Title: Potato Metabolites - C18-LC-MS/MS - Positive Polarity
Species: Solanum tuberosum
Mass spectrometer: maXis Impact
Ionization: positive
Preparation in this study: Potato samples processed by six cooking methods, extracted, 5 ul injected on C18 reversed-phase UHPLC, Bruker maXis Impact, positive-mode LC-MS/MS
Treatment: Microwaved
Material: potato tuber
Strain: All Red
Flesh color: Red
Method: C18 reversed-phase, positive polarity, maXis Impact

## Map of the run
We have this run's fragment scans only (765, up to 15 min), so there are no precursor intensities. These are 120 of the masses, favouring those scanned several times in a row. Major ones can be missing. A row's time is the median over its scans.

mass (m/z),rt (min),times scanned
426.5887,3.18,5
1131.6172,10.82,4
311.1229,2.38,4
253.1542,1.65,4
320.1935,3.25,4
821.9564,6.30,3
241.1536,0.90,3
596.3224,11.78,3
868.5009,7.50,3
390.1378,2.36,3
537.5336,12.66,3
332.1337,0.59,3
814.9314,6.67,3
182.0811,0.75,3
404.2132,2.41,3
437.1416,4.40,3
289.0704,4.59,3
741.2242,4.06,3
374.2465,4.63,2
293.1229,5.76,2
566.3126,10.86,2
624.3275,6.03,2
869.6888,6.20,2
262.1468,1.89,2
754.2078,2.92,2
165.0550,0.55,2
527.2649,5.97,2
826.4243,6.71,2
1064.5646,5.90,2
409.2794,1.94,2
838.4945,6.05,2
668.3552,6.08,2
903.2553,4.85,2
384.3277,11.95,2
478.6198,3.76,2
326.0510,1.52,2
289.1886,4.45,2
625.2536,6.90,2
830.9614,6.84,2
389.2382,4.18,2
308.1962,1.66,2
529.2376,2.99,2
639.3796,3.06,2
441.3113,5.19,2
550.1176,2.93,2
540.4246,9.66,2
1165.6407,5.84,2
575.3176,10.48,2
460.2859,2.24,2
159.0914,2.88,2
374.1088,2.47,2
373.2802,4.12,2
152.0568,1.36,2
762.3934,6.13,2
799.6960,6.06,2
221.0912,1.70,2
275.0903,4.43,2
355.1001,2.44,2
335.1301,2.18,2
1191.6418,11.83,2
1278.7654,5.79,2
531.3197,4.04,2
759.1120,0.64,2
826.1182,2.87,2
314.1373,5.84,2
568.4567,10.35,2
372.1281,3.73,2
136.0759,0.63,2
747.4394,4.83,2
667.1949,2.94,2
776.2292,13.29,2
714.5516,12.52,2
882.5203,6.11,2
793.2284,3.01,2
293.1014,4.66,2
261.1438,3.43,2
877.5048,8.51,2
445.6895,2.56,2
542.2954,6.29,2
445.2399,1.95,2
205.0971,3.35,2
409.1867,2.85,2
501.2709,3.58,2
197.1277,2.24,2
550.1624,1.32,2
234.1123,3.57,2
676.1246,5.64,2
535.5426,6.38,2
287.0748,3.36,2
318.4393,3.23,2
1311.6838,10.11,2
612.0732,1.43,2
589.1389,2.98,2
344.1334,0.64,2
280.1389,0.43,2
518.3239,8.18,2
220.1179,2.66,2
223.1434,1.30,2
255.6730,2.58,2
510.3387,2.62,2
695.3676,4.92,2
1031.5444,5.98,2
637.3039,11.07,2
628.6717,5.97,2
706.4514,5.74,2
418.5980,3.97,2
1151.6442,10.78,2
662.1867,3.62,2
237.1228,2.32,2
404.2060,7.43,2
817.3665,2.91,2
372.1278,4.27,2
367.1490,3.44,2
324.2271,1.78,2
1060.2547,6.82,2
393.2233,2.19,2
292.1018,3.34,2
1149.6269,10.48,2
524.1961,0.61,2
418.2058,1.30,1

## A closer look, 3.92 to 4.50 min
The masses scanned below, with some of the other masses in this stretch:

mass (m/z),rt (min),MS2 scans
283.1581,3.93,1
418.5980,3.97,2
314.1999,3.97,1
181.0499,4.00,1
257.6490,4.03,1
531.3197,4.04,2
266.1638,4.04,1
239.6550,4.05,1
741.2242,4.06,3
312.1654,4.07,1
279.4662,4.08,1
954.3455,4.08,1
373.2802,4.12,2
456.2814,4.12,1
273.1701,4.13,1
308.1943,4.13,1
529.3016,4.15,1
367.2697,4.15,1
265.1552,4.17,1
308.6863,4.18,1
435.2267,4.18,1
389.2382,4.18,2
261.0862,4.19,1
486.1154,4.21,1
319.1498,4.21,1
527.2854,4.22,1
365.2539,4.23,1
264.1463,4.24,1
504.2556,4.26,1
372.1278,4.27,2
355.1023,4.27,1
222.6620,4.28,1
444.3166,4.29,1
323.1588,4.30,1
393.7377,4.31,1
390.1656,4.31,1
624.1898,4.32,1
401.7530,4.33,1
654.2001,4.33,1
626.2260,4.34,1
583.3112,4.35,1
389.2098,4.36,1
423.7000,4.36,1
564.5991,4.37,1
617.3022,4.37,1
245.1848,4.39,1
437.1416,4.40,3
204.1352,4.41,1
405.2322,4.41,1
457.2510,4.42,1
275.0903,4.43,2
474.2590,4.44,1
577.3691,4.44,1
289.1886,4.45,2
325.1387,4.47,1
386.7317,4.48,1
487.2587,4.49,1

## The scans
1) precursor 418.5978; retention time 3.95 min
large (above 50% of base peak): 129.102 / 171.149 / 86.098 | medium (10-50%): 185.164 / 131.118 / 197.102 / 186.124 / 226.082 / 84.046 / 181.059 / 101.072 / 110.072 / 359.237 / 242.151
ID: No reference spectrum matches. No confident formula. Fragments with one fitting formula: 101.072 C4H9N2O+, 86.098 C5H12N+, 84.046 C4H6NO+. Often a marker: 86.098 (leucine or isoleucine immonium), 84.046 (glutamate or glutamine fragment); isomers are possible.

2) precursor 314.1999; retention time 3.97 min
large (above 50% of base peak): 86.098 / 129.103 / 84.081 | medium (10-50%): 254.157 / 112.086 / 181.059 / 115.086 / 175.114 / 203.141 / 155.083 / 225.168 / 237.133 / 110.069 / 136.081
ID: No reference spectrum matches. No confident formula. Fragments with one fitting formula: 115.086 C5H11N2O+, 86.098 C5H12N+, 84.081 C5H10N+. Often a marker: 86.098 (leucine or isoleucine immonium), 84.081 (lysine or pipecolate immonium); isomers are possible.

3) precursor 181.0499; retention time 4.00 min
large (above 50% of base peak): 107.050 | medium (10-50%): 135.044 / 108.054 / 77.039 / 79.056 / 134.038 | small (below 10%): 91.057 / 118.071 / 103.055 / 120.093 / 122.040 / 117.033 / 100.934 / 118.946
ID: Likely formula C9H8O4 ([M+H]+, ion C9H9O4+).
Fragment ions: 77.039 = C6H5+ loss of C3H4O4; 79.056 = C6H7+ loss of C3H2O4; 103.055 = C8H7+ loss of CH2O4; 107.050 = C7H7O+ loss of C2H2O3; 117.033 = C8H5O+ loss of CH2O2 + H2O; 135.044 = C8H7O2+ loss of CH2O2

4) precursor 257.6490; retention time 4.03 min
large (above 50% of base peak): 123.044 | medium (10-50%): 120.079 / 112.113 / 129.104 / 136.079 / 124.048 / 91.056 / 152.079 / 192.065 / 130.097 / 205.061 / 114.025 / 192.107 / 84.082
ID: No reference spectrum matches. No confident formula.

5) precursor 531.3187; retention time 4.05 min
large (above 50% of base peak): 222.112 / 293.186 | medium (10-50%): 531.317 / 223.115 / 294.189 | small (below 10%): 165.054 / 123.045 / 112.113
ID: [M+H]+ of C28H42N4O6, probably Kukoamine A, O=C(CCc1ccc(O)c(O)c1)NCCCNCCCCNCCCNC(=O)CCc1ccc(O)c(O)c1. Likely class: Phenols.
Candidates for C28H42N4O6 [M+H]+, with the chance of each: Kukoamine A, O=C(CCc1ccc(O)c(O)c1)NCCCNCCCCNCCCNC(=O)CCc1ccc(O)c(O)c1 (80%); Kukoamine B, NCCCN(CCCCNCCCNC(=O)CCc1ccc(O)c(O)c1)C(=O)CCc1ccc(O)c(O)c1 (14%); not listed (6%)
Fragment ions: 165.054 = C9H9O3+ (piece *C(=O)CCc1ccc(O)c(O)c1); 222.112 = C12H16NO3+ (piece *CCCNC(=O)CCc1ccc(O)c(O)c1); 293.186 = C16H25N2O3+ (piece *CCCCNCCCNC(=O)CCc1ccc(O)c(O)c1); 531.317 = C28H43N4O6+ (precursor)

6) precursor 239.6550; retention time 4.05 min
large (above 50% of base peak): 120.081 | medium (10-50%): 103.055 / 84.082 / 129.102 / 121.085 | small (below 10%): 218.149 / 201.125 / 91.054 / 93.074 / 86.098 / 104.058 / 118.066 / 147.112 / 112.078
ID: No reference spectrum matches. No confident formula.

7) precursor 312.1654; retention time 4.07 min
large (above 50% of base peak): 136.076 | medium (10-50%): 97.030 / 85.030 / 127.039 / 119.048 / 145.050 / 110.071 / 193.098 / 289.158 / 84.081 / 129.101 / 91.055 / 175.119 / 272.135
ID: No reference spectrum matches. No confident formula. Fragments with one fitting formula: 84.081 C5H10N+.

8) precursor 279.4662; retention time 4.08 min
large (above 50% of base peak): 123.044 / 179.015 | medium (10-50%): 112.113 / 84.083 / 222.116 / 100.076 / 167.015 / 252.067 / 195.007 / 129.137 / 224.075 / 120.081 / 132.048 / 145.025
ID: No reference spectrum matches. No confident formula.

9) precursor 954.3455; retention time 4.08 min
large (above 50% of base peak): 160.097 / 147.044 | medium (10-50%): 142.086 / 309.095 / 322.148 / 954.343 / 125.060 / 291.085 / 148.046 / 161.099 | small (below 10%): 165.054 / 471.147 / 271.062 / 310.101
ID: Ion formula probably C40H60NO25+.
Fragment ions: 125.060 = C7H9O2+; 142.086 = C7H12NO2+; 147.044 = C9H7O2+; 160.097 = C7H14NO3+; 165.054 = C9H9O3+; 271.062 = C15H11O5+; 291.085 = C15H15O6+; 309.095 = C15H17O7+; 322.148 = C13H24NO8+; 954.343 = C40H60NO25+ (precursor)

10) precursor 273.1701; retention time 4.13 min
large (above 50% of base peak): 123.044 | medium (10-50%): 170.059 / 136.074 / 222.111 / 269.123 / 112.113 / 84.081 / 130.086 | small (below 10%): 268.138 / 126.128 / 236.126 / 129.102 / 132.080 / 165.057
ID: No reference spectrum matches. Ranked ion formulas (unconfirmed): C15H21N4O+, score 0.15. Fragments with one fitting formula: 126.128 C8H16N+, 112.113 C7H14N+, 84.081 C5H10N+.

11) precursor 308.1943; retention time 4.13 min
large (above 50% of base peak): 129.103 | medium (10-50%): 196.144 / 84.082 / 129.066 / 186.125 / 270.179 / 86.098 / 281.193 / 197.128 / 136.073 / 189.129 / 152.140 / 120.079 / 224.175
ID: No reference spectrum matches. Ranked ion formulas (unconfirmed): C16H26N3O3+, score 0.08. Fragments with one fitting formula: 86.098 C5H12N+, 84.082 C5H10N+. Often a marker: 86.098 (leucine or isoleucine immonium), 84.082 (lysine or pipecolate immonium); isomers are possible.

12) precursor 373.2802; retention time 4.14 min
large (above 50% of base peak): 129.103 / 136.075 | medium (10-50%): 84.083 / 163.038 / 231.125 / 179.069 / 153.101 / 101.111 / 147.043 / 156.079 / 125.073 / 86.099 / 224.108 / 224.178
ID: [M+H]+ of C18H36N4O4; a weak lead is Leu-Lys-Leu, CC(C)CC(N)C(=O)NC(CCCCN)C(=O)NC(CC(C)C)C(=O)O or something close to it. A better scan would help confirm this.
Fragment ions: 136.075 = C8H10NO+; 147.043 = C9H7O2+; 153.101 = C8H13N2O+; 163.038 = C9H7O3+; 224.178 = C12H22N3O+ loss of C6H15NO3

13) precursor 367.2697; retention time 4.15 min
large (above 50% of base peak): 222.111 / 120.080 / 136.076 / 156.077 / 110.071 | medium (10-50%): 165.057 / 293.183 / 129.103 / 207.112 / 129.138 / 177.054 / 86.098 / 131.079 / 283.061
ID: Ion formula probably C19H35N4O3+. A better scan would help confirm this.
Candidates for C19H34N4O3 [M+H]+, with the chance of each: NCCCNCCCCNCCCNC(=O)CCc1ccc(O)c(O)c1 (25%); not listed (75%)
Fragment ions: 86.098 = C5H12N+; 110.071 = C5H8N3+; 129.138 = C7H17N2+; 136.076 = C8H10NO+; 156.077 = C6H10N3O2+; 177.054 = C10H9O3+; 207.112 = C11H15N2O2+ loss of C8H20N2O; 222.111 = C12H16NO3+ loss of C7H19N3; 293.183 = C16H25N2O3+ loss of C3H10N2

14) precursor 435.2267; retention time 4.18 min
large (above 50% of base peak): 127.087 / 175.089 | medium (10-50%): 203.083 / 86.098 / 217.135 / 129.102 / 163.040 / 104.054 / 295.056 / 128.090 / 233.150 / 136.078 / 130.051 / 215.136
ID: Likely formula C18H34N4O6S ([M+H]+, ion C18H35N4O6S+).
Candidates for C18H34N4O6S [M+H]+, with the chance of each: CSCCC(NC(=O)C(C)N)C(=O)NC(CC(C)C)C(=O)NC(C(=O)O)C(C)O (in silico) (9%); CCC(C)C(NC(=O)C(CCSC)NC(=O)C(C)N)C(=O)NC(C(=O)O)C(C)O (in silico) (4%); not listed (87%)
Fragment ions: 86.098 = C5H12N+; 104.054 = C4H10NS+; 127.087 = C6H11N2O+; 130.051 = C5H8NO3+; 136.078 = C5H14NOS+; 163.040 = C9H7O3+; 175.089 = C7H15N2OS+; 233.150 = C10H21N2O4+

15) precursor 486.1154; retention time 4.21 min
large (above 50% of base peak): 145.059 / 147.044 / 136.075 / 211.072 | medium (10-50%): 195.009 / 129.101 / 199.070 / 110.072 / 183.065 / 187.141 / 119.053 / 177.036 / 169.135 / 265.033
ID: Likely formula C19H23N3O10S ([M+H]+, ion C19H24N3O10S+). Likely class: Carboxylic acids and derivatives. A better scan would help confirm this.
Fragment ions: 110.072 = C5H8N3+; 119.053 = C5H11OS+; 136.075 = C8H10NO+; 145.059 = C5H9N2O3+; 147.044 = C9H7O2+; 177.036 = C10H9OS+; 183.065 = C9H11O4+; 199.070 = C8H11N2O4+; 211.072 = C9H11N2O4+

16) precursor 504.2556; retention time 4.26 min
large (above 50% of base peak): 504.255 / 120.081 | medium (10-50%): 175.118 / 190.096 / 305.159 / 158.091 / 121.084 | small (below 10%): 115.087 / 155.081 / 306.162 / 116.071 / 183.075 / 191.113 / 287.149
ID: Likely formula C23H33N7O6 ([M+H]+, ion C23H34N7O6+).
Candidates for C23H33N7O6 [M+H]+, with the chance of each: CC(NC(=O)C1CCC(=O)N1)C(=O)NC(Cc1ccccc1)C(=O)NC(CCCNC(=N)N)C(=O)O (in silico) (22%); not listed (78%)
Fragment ions: 115.087 = C5H11N2O+; 116.071 = C5H10NO2+; 155.081 = C7H11N2O2+; 175.118 = C6H15N4O2+; 191.113 = C6H15N4O3+; 504.255 = C23H34N7O6+ (precursor)

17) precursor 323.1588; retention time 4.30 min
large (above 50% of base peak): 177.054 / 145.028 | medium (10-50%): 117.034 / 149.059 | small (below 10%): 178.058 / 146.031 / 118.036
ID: Likely formula C16H22N2O5 ([M+H]+, ion C16H23N2O5+). Likely class: Cinnamic acids and derivatives.
Candidates for C16H22N2O5 [M+H]+, with the chance of each: Feruloyl lysine, COc1cc(C=CC(=O)NCCCCC(N)C(=O)O)ccc1O (in silico) (12%); COc1cc(C=CC(=O)NC(CCCCN)C(=O)O)ccc1O (in silico) (3%); not listed (85%)
Fragment ions: 117.034 = C8H5O+; 145.028 = C9H5O2+ loss of C7H18N2O3; 149.059 = C9H9O2+ loss of C7H14N2O3; 177.054 = C10H9O3+ loss of C6H14N2O2

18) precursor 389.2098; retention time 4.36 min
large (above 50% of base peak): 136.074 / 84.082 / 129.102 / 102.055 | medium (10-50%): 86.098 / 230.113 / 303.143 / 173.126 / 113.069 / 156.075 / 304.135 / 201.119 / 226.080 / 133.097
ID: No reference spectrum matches. No confident formula. Fragments with one fitting formula: 102.055 C4H8NO2+, 86.098 C5H12N+, 84.082 C5H10N+. Often a marker: 86.098 (leucine or isoleucine immonium), 84.082 (lysine or pipecolate immonium); isomers are possible.

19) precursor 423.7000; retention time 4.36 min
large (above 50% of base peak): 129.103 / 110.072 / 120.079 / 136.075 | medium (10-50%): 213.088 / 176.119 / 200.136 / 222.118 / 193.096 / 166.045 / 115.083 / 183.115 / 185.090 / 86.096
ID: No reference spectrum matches. No confident formula. Fragments with one fitting formula: 86.096 C5H12N+. Often a marker: 86.096 (leucine or isoleucine immonium); isomers are possible.

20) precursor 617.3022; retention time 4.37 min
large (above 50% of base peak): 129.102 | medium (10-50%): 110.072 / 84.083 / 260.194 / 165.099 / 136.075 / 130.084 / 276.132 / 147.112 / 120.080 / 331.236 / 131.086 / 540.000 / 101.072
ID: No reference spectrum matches. No confident formula. Fragments with one fitting formula: 101.072 C4H9N2O+.

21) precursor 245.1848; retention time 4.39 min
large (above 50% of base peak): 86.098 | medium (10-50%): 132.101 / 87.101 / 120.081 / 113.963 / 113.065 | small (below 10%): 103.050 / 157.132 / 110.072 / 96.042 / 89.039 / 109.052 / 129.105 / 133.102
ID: Ion formula probably C12H25N2O3+. Likely class: Carboxylic acids and derivatives.
Candidates for C12H24N2O3 [M+H]+, with the chance of each: Leucylleucine, CC(C)CC(N)C(=O)NC(CC(C)C)C(=O)O (7%); H-Leu-Ile-OH, CCC(C)C(NC(=O)C(N)CC(C)C)C(=O)O (4%); not listed (89%)
Fragment ions: 86.098 = C5H12N+ loss of C7H13NO3; 89.039 = C7H5+; 103.050 = C3H7N2O2+ loss of C9H18O; 132.101 = C6H14NO2+ loss of C6H11NO; 157.132 = C8H17N2O+ loss of C4H8O2

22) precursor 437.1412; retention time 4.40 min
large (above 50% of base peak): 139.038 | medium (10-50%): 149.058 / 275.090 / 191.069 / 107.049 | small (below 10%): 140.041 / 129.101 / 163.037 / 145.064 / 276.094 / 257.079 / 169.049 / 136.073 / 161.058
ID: [M+H]+ of C21H24O10; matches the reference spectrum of OCC1OC(Oc2cc(O)c3c(c2)OC(c2ccc(O)cc2)C(O)C3)C(O)C(O)C1O. A positional isomer or stereoisomer could give the same spectrum. (Phenylpropanoids and polyketides / Flavonoids).
Fragment ions: 107.049 = C7H7O+; 139.038 = C7H7O3+; 145.064 = C10H9O+; 149.058 = C9H9O2+; 161.058 = C10H9O2+; 163.037 = C9H7O3+; 169.049 = C8H9O4+; 191.069 = C11H11O3+; 257.079 = C15H13O4+ loss of C6H12O6; 275.090 = C15H15O5+ loss of C6H10O5

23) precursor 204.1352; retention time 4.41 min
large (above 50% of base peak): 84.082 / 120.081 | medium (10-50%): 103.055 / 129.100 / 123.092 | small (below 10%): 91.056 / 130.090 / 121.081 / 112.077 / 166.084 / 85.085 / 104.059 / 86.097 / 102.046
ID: Likely formula C8H17N3O3 ([M+H]+, ion C8H18N3O3+). Likely class: Carboxylic acids and derivatives.
Fragment ions: 84.082 = C5H10N+ loss of C3H8N2O3; 86.097 = C5H12N+ loss of C3H6N2O3; 112.077 = C6H10NO+ loss of C2H8N2O2; 123.092 = C7H11N2+

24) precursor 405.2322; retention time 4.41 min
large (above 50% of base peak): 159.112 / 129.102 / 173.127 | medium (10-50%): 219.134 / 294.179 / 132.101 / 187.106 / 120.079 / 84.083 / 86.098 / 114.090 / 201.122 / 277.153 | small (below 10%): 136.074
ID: Likely formula C17H32N4O7 ([M+H]+, ion C17H33N4O7+). A better scan would help confirm this.
Candidates for C17H32N4O7 [M+H]+, with the chance of each: CC(C)CC(NC(=O)C(CO)NC(=O)C(NC(=O)C(N)CO)C(C)C)C(=O)O (in silico) (13%); CCC(C)C(NC(=O)C(CO)NC(=O)C(NC(=O)C(N)CO)C(C)C)C(=O)O (in silico) (4%); not listed (83%)
Fragment ions: 84.083 = C5H10N+; 114.090 = C6H12NO+; 132.101 = C6H14NO2+; 159.112 = C7H15N2O2+; 173.127 = C8H17N2O2+; 187.106 = C8H15N2O3+; 201.122 = C9H17N2O3+; 219.134 = C9H19N2O4+ loss of C8H14N2O3; 294.179 = C15H24N3O3+

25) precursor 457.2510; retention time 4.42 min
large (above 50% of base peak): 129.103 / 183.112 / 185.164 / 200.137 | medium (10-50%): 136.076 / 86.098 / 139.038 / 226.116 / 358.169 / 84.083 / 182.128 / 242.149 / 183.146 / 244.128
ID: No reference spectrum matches. No confident formula. Fragments with one fitting formula: 86.098 C5H12N+. Often a marker: 86.098 (leucine or isoleucine immonium); isomers are possible.

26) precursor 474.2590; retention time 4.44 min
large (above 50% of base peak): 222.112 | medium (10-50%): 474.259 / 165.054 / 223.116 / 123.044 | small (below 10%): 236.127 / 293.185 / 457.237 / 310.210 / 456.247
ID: [M+H]+ of C25H35N3O6, probably Di-dihydrocaffeoyl spermidine, O=C(CCc1ccc(O)c(O)c1)NCCCCNCCCNC(=O)CCc1ccc(O)c(O)c1. Likely class: Phenols.
Candidates for C25H35N3O6 [M+H]+, with the chance of each: Di-dihydrocaffeoyl spermidine, O=C(CCc1ccc(O)c(O)c1)NCCCCNCCCNC(=O)CCc1ccc(O)c(O)c1 (80%); NCCCCN(CCCNC(=O)CCc1ccc(O)c(O)c1)C(=O)CCc1ccc(O)c(O)c1 (6%); NCCCNCCCCN(C(=O)CCc1ccc(O)c(O)c1)C(=O)CCc1ccc(O)c(O)c1 (3%); NCCCN(CCCCNC(=O)CCc1ccc(O)c(O)c1)C(=O)CCc1ccc(O)c(O)c1 (3%); not listed (8%)
Fragment ions: 123.044 = C7H7O2+ (piece *Cc1ccc(O)c(O)c1); 165.054 = C9H9O3+ (piece *C(=O)CCc1ccc(O)c(O)c1); 222.112 = C12H16NO3+ (piece *CCCNC(=O)CCc1ccc(O)c(O)c1); 236.127 = C13H18NO3+ (piece *CCCCNC(=O)CCc1ccc(O)c(O)c1); 293.185 = C16H25N2O3+ loss of C9H11NO3; 474.259 = C25H36N3O6+ (precursor)

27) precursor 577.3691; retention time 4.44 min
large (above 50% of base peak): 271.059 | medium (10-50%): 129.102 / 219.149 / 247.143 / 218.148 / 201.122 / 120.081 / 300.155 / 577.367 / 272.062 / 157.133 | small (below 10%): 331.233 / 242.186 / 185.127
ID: [M+H]+ of C29H48N6O6; a weak lead is CC(C)CC(NC(=O)C(N)CCCCN)C(=O)NC(C(=O)NC(Cc1ccccc1)C(=O)NC(C)C(=O)O)C(C)C or something close to it. A better scan would help confirm this.
Fragment ions: 157.133 = C8H17N2O+; 185.127 = C9H17N2O2+; 201.122 = C9H17N2O3+; 218.148 = C9H20N3O3+; 219.149 = C13H19N2O+; 242.186 = C12H24N3O2+; 300.155 = C13H22N3O5+; 331.233 = C15H31N4O4+; 577.367 = C29H49N6O6+ (precursor)

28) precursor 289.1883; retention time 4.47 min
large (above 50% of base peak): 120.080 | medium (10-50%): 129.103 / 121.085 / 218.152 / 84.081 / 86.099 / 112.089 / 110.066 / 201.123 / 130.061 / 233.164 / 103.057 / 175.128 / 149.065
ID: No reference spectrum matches. Ranked ion formulas (unconfirmed): C17H25N2O2+, score 0.08. Fragments with one fitting formula: 84.081 C5H10N+. Often a marker: 84.081 (lysine or pipecolate immonium); isomers are possible.

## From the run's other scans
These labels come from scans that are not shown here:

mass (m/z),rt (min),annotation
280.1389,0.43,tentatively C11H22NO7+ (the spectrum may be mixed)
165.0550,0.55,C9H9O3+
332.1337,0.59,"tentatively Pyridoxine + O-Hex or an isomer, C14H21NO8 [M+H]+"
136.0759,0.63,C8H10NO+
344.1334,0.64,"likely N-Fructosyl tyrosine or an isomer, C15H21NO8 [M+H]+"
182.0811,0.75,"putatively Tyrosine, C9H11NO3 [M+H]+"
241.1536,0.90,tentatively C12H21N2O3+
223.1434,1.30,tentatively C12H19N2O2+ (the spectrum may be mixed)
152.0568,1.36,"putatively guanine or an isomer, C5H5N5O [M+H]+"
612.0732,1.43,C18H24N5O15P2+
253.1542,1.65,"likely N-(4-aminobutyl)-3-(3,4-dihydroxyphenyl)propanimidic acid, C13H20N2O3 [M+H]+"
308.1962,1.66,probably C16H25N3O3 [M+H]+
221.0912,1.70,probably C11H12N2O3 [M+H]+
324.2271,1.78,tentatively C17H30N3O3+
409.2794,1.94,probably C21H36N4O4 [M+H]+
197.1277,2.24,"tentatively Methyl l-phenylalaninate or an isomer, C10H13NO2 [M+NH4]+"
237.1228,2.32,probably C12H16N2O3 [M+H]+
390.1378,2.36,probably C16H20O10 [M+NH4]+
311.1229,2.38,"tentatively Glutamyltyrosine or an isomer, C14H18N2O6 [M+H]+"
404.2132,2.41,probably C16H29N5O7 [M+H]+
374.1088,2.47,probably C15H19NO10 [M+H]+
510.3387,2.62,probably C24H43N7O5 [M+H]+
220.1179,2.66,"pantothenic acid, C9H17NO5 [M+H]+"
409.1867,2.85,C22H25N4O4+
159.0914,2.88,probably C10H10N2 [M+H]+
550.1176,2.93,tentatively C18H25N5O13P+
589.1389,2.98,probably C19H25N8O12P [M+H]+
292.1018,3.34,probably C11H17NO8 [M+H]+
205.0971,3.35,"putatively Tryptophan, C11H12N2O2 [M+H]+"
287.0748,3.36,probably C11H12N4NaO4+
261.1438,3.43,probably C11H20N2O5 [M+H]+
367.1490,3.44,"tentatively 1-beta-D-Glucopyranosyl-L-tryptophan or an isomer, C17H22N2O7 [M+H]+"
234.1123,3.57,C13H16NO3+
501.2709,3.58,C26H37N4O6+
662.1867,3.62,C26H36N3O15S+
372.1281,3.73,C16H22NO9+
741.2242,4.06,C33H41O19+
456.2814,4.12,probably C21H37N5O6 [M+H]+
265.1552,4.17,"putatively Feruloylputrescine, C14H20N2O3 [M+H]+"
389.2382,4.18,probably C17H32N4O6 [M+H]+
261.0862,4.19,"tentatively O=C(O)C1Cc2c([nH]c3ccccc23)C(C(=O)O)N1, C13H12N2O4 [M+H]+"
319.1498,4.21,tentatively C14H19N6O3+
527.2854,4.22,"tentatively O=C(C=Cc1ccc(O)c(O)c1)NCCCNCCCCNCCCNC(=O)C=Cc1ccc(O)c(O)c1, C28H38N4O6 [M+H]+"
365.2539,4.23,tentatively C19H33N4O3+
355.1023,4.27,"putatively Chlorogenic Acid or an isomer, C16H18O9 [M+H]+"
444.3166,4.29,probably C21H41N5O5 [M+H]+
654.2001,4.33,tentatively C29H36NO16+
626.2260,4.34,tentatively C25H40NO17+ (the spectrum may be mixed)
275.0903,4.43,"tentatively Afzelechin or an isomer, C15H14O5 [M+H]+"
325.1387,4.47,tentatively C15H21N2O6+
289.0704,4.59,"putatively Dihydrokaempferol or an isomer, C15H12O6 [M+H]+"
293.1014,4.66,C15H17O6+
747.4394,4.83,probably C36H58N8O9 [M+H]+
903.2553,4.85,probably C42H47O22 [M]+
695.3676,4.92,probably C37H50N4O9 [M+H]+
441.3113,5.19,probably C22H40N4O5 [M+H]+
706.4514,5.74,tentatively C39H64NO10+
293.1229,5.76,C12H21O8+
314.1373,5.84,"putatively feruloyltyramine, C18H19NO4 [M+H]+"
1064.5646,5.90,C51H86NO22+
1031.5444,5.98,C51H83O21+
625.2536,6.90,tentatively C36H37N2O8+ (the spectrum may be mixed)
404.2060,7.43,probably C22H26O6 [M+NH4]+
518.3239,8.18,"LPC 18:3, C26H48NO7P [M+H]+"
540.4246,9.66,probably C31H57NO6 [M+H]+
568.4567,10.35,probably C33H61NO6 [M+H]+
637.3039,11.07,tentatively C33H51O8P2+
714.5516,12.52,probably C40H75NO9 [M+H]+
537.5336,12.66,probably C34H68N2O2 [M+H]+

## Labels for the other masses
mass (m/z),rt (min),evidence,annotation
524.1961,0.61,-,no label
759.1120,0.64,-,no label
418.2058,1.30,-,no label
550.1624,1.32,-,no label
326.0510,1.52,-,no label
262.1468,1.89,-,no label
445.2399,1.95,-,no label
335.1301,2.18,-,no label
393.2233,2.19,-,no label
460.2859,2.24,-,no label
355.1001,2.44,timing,probably [M+H-H2O]+ of the molecule that gives 390.1378 (C16H20O10)
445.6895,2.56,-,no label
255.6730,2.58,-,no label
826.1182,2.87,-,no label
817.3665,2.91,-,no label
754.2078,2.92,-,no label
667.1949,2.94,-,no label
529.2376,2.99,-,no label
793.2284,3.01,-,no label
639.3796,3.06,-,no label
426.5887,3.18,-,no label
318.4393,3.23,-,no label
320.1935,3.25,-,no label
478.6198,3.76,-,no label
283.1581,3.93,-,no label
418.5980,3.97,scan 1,no label
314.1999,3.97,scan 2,no label
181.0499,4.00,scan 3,probably C9H8O4 [M+H]+
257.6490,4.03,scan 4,no label
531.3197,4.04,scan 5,"likely Kukoamine A, C28H42N4O6 [M+H]+"
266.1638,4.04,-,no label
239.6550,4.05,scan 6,no label
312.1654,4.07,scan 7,no label
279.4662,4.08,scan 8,no label
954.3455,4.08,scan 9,tentatively C40H60NO25+
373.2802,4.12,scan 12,"tentatively Leu-Lys-Leu or an isomer, C18H36N4O4 [M+H]+"
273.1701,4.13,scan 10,no label
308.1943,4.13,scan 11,no label
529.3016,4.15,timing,probably [2M+H]+ of the molecule that gives 265.1552 (putatively Feruloylputrescine)
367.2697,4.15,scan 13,tentatively C19H35N4O3+
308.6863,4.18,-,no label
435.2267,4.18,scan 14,probably C18H34N4O6S [M+H]+
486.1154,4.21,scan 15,probably C19H23N3O10S [M+H]+
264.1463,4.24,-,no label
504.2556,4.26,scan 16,probably C23H33N7O6 [M+H]+
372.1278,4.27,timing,probably [M+NH4]+ of the molecule that gives 355.1023 (putatively Chlorogenic Acid or an isomer)
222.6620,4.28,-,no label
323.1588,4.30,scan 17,probably C16H22N2O5 [M+H]+
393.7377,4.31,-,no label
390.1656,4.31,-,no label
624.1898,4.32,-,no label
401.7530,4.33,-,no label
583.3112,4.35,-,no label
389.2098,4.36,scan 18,no label
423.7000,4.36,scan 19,no label
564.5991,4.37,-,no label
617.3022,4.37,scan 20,no label
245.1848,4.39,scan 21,tentatively C12H25N2O3+
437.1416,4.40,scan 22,"putatively OCC1OC(Oc2cc(O)c3c(c2)OC(c2ccc(O)cc2)C(O)C3)C(O)C(O)C1O or an isomer, C21H24O10 [M+H]+"
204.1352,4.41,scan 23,probably C8H17N3O3 [M+H]+
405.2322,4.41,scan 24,probably C17H32N4O7 [M+H]+
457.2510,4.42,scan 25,no label
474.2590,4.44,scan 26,"likely Di-dihydrocaffeoyl spermidine, C25H35N3O6 [M+H]+"
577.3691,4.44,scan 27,"tentatively CC(C)CC(NC(=O)C(N)CCCCN)C(=O)NC(C(=O)NC(Cc1ccccc1)C(=O)NC(C)C(=O)O)C(C)C or an isomer, C29H48N6O6 [M+H]+"
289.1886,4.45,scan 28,no label
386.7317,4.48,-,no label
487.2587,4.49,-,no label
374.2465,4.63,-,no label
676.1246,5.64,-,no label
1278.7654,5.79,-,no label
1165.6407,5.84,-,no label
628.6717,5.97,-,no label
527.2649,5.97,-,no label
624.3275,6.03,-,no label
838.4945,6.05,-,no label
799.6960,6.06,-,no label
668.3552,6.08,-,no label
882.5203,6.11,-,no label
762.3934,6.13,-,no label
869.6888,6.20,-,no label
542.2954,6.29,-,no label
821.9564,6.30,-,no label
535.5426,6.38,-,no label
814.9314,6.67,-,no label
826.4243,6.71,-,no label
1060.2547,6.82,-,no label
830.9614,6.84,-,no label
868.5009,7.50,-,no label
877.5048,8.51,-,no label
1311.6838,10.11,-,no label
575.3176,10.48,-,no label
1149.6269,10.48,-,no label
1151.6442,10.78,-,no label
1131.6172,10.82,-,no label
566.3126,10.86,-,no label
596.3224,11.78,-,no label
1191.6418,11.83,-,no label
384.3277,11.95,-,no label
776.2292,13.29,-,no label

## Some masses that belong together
- At 2.36 min, 2 masses probably come from one molecule, C16H20O10: 390.1378 [M+NH4]+ and 355.1001 [M+H-H2O]+.
- At 4.17 min, 2 masses probably come from one molecule, putatively Feruloylputrescine (C14H20N2O3): 265.1552 [M+H]+ and 529.3016 [2M+H]+.
- At 4.27 min, 2 masses probably come from one molecule, putatively Chlorogenic Acid or an isomer (C16H18O9): 355.1023 [M+H]+ and 372.1278 [M+NH4]+.